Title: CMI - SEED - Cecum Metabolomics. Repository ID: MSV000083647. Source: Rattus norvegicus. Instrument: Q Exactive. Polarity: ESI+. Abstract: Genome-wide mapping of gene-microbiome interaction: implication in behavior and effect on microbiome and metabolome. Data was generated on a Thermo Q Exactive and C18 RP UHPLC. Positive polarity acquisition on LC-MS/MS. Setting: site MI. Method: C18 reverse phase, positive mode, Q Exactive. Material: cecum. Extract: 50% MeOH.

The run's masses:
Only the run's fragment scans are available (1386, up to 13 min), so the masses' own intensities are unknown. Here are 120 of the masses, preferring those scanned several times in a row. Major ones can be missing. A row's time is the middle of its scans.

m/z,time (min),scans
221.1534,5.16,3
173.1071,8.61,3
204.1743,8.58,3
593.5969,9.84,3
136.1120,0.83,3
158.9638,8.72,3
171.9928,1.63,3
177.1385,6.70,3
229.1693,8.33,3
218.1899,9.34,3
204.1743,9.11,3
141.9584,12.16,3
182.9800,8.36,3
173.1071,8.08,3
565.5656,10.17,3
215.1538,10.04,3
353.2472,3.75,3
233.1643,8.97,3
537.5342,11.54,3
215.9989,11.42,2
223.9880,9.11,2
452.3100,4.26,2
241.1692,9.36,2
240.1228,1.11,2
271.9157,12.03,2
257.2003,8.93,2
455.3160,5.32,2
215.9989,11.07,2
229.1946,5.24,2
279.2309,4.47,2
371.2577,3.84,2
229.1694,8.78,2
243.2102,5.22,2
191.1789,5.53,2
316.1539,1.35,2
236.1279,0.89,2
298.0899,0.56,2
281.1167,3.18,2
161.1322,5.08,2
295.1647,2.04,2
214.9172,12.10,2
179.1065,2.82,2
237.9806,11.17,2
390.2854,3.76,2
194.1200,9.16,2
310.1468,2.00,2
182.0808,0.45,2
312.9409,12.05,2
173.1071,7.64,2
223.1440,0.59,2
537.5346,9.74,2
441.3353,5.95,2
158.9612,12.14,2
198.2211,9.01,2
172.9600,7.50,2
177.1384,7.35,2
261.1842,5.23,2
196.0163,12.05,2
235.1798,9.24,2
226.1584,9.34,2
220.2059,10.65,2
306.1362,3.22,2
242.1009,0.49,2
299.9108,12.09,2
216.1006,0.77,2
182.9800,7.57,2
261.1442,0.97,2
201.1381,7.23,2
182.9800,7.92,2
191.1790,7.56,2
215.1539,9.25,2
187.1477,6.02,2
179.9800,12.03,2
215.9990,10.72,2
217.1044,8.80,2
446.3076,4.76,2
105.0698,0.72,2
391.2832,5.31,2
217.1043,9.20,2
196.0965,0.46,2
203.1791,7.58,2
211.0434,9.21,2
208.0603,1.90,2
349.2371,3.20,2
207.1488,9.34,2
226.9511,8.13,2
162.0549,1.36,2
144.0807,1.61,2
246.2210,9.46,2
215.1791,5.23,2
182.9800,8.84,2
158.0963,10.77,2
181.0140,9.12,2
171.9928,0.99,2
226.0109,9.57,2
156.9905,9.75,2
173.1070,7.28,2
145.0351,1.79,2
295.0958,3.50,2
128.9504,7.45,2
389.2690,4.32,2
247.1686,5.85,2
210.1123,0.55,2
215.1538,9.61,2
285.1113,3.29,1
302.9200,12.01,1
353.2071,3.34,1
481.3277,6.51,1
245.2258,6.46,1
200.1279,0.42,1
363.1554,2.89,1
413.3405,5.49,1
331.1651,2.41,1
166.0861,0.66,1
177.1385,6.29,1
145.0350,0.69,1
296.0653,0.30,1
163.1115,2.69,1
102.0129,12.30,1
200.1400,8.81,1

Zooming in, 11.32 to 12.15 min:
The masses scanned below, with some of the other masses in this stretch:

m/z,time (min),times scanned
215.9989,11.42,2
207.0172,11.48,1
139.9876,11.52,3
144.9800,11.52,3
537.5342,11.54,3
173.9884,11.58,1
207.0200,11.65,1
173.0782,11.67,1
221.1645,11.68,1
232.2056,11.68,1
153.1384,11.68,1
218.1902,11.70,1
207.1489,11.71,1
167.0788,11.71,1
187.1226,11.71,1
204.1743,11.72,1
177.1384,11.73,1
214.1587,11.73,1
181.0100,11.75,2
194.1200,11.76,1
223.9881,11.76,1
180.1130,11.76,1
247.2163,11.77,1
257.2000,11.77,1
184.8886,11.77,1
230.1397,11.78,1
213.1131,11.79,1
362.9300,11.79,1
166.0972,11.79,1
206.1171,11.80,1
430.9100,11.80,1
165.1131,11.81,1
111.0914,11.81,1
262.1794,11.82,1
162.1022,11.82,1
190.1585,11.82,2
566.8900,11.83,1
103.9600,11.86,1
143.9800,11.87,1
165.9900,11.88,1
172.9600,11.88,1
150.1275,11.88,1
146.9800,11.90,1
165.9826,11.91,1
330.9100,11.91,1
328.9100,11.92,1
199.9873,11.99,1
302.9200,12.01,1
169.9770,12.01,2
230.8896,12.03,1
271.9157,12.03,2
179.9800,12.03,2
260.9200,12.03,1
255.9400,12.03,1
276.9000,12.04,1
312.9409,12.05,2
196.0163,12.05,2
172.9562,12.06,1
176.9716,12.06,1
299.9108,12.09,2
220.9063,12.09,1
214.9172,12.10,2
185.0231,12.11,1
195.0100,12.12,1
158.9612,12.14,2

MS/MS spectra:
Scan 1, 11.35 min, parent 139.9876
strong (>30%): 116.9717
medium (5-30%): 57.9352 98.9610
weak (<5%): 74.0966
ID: Likely inorganic or metal-containing ion. Confidence 0.80.

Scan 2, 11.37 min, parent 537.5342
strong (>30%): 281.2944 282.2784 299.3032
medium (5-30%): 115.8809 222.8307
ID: [M+H]+ of C34H68N2O2; probably N-[2-(hexadecanoylamino)ethyl]hexadecanamide, CCCCCCCCCCCCCCCC(=O)NCCNC(=O)CCCCCCCCCCCCCCC or a near isomer. Confidence 0.73. Likely class: Fatty Acyls.
Peaks: 281.2944 C18H37N2+ | 282.2784 C18H36NO+

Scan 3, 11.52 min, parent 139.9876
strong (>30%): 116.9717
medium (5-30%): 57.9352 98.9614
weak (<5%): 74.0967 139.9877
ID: Likely inorganic or metal-containing ion. Confidence 0.80.

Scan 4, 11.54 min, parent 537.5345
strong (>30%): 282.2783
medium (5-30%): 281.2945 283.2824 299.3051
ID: Tentatively N-[2-(hexadecanoylamino)ethyl]hexadecanamide, CCCCCCCCCCCCCCCC(=O)NCCNC(=O)CCCCCCCCCCCCCCC or a related isomer (C34H68N2O2, [M+H]+). Confidence 0.68. Likely class: Fatty Acyls.
Peaks: 281.2945 C18H37N2+ | 282.2783 C18H36NO+ | 299.3051 C18H39N2O+

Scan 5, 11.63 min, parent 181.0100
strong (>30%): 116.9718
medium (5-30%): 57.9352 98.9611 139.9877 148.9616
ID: Likely inorganic or metal-containing ion. Confidence 0.80.

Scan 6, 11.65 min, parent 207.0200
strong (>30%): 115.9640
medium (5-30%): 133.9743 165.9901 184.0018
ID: Likely inorganic or metal-containing ion. This scan alone may not settle the call. Confidence 0.78.

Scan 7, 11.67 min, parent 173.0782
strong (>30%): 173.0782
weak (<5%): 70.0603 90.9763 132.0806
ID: Likely inorganic or metal-containing ion. This scan alone may not settle the call. Confidence 0.77.

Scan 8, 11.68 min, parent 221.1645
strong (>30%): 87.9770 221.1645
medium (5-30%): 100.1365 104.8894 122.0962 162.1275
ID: Likely formula C13H20N2O ([M+H]+, ion C13H21N2O+).

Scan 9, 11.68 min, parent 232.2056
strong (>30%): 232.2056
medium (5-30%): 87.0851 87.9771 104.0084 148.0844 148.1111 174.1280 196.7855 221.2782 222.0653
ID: Ion formula C16H26N+; adduct and structure open. This scan alone may not settle the call.

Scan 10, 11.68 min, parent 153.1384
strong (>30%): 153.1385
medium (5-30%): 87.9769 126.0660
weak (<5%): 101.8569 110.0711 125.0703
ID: Tentative composition C9H17N2+. This scan alone may not settle the call.

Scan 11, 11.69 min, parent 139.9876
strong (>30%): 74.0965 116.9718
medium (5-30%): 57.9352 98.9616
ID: Likely inorganic or metal-containing ion. This scan alone may not settle the call. Confidence 0.78.

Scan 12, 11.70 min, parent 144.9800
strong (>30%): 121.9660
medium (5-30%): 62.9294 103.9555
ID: Likely inorganic or metal-containing ion. This scan alone may not settle the call. Confidence 0.77.

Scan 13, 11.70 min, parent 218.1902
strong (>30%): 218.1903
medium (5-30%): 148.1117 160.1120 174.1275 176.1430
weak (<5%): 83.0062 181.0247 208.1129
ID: Likely formula C15H23N ([M+H]+, ion C15H24N+). Confidence 0.90.
Structure candidates for C15H23N [M+H]+, most likely first: 3,5,5,8,8-pentamethyl-6,7-dihydronaphthalen-2-amine, Cc1cc2c(cc1N)C(C)(C)CCC2(C)C 0.39 | Myrmicarin 217, CCCc1c(CC)c2n3c1CCC3CCC2 0.11 | CCCCC1Cc2c(ccnc2C)C1(C)C (in silico) 0.04 | something else 0.46
Peaks: 148.1117 C10H14N+ (C5H10 lost) | 160.1120 C11H14N+ (C4H10 lost) | 174.1275 C12H16N+ (C3H8 lost) | 176.1430 C12H18N+ (C3H6 lost) | 218.1903 precursor

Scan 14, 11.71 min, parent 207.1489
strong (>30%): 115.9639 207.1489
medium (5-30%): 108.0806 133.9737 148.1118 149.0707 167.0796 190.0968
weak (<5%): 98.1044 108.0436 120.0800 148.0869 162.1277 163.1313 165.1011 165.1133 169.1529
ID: Tentative composition C12H19N2O+. This scan alone may not settle the call.

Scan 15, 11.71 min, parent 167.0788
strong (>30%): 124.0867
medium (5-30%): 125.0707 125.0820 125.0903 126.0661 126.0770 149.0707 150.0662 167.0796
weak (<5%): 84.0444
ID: By mass alone: 126.0661 C5H8N3O+, 125.0820 C5H9N4+, 125.0707 C6H9N2O+.

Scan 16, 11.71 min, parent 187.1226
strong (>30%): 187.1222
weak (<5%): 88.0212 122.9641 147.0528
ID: Tentative composition C12H15N2+. This scan alone may not settle the call.

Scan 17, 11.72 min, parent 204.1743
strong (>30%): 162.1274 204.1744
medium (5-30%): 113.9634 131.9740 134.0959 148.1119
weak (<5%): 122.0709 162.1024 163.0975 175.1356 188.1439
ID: Tentative composition C14H22N+. Confidence 0.85.
Peaks: 134.0959 C9H12N+ (C5H10 lost) | 148.1119 C10H14N+ (C4H8 lost) | 162.1274 C11H16N+ (C3H6 lost) | 188.1439 C13H18N+ (CH4 lost) | 204.1744 precursor

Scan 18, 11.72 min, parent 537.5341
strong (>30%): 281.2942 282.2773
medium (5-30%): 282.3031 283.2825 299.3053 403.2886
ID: Ion formula C34H69N2O2+; adduct and structure open. This scan alone may not settle the call.

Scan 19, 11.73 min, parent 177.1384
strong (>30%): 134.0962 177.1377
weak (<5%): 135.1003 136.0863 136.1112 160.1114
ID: Likely formula C11H16N2 ([M+H]+, ion C11H17N2+). Confidence 0.88.
Structure candidates for C11H16N2 [M+H]+, most likely first: 1-(3-Methylphenyl)piperazine, Cc1cccc(N2CCNCC2)c1 0.20 | 1-(4-methylphenyl)piperazine, Cc1ccc(N2CCNCC2)cc1 0.05 | Ortho-Methylphenylpiperazine, Cc1ccccc1N1CCNCC1 0.03 | 1-methyl-3-phenylpiperazine, CN1CCNC(c2ccccc2)C1 0.03 | something else 0.69
Peaks: 134.0962 C9H12N+ (C2H5N lost) | 136.1112 C9H14N+ (C2H3N lost) | 160.1114 C11H14N+ (NH3 lost) | 177.1377 precursor

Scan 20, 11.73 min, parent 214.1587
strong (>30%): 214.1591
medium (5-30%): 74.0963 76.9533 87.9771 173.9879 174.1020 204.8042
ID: Likely inorganic or metal-containing ion. This scan alone may not settle the call. Confidence 0.78.

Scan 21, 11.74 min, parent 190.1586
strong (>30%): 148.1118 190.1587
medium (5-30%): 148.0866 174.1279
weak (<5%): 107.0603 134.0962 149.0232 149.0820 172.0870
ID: Tentative composition C13H20N+. Confidence 0.66.
Peaks: 134.0962 C9H12N+ (C4H8 lost) | 148.1118 C10H14N+ (C3H6 lost) | 174.1279 C12H16N+ (CH4 lost) | 190.1587 precursor

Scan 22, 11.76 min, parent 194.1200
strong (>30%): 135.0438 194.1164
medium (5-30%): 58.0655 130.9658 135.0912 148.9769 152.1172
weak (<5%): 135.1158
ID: By mass alone: 58.0655 C3H8N+.

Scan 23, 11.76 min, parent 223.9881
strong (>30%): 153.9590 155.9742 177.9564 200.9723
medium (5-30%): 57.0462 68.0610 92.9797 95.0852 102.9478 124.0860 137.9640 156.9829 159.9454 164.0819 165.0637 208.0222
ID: Likely inorganic or metal-containing ion. Confidence 0.80.

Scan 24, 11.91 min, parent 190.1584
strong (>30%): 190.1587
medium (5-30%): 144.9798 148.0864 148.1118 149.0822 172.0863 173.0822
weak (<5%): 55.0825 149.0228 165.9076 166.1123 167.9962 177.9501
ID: Ion formula C13H20N+; adduct and structure open. This scan alone may not settle the call.

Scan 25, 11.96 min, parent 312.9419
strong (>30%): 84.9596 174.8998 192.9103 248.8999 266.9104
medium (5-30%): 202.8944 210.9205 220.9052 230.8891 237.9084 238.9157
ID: Likely inorganic or metal-containing ion. Confidence 0.80.

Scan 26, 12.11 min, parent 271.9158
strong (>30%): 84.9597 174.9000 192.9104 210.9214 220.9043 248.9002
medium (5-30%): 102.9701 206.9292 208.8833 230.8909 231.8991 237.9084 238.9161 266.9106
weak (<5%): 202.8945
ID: Likely inorganic or metal-containing ion. Confidence 0.80.

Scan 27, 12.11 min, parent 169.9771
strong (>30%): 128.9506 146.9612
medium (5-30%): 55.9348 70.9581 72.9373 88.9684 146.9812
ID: Likely inorganic or metal-containing ion. Confidence 0.80.

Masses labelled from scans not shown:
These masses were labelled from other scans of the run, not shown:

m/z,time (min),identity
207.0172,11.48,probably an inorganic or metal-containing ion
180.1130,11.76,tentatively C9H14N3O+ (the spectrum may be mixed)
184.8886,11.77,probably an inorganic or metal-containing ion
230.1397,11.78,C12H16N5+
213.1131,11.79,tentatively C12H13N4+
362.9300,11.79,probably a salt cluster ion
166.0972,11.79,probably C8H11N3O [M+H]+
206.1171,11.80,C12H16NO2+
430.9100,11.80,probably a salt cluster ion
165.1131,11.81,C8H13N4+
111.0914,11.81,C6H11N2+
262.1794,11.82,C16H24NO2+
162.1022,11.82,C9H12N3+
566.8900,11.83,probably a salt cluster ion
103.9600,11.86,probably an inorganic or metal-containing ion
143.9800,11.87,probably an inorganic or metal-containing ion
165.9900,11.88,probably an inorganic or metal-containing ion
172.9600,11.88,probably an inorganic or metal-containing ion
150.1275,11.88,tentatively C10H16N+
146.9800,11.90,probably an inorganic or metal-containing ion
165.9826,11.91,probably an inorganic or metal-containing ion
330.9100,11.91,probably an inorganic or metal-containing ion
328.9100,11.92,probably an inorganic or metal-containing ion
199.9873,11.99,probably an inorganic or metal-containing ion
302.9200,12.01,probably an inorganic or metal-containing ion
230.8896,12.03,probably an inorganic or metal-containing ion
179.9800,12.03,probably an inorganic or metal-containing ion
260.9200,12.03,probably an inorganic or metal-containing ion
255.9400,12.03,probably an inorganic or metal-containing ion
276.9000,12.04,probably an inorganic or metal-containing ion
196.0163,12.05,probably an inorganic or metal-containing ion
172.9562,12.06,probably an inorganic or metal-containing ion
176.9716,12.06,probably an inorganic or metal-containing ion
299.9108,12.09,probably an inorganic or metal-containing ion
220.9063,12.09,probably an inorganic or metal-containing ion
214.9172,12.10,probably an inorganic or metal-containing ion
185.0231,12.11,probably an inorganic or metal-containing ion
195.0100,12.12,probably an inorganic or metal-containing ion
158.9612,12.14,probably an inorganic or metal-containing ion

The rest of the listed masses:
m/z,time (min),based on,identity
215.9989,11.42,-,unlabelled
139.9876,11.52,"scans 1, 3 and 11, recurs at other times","probably an inorganic or metal-containing ion (perhaps background, or a peak's tail)"
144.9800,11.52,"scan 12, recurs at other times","probably an inorganic or metal-containing ion (perhaps background, or a peak's tail)"
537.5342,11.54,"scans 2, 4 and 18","likely N-[2-(hexadecanoylamino)ethyl]hexadecanamide or an isomer, C34H68N2O2 [M+H]+, usually a lab contaminant"
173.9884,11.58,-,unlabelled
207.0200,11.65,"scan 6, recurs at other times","probably an inorganic or metal-containing ion (perhaps background, or a peak's tail)"
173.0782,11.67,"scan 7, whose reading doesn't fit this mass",unlabelled
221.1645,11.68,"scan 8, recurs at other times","probably C13H20N2O [M+H]+ (perhaps background, or a peak's tail)"
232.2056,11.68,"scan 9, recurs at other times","probably C16H26N+ (perhaps background, or a peak's tail)"
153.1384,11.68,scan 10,tentatively C9H17N2+
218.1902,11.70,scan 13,probably C15H23N [M+H]+
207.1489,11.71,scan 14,tentatively C12H19N2O+
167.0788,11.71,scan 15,unlabelled
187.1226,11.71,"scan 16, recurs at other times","tentatively C12H15N2+ (perhaps background, or a peak's tail)"
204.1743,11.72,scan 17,tentatively C14H22N+
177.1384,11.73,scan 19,probably C11H16N2 [M+H]+
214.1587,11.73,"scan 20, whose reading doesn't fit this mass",unlabelled
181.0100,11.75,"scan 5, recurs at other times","probably an inorganic or metal-containing ion (perhaps background, or a peak's tail)"
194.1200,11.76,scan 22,unlabelled
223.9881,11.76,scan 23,probably an inorganic or metal-containing ion
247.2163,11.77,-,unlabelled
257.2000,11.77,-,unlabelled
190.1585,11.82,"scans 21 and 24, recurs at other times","tentatively C13H20N+ (perhaps background, or a peak's tail)"
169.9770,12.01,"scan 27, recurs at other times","probably an inorganic or metal-containing ion (perhaps background, or a peak's tail)"
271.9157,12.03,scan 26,probably an inorganic or metal-containing ion
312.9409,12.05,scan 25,probably an inorganic or metal-containing ion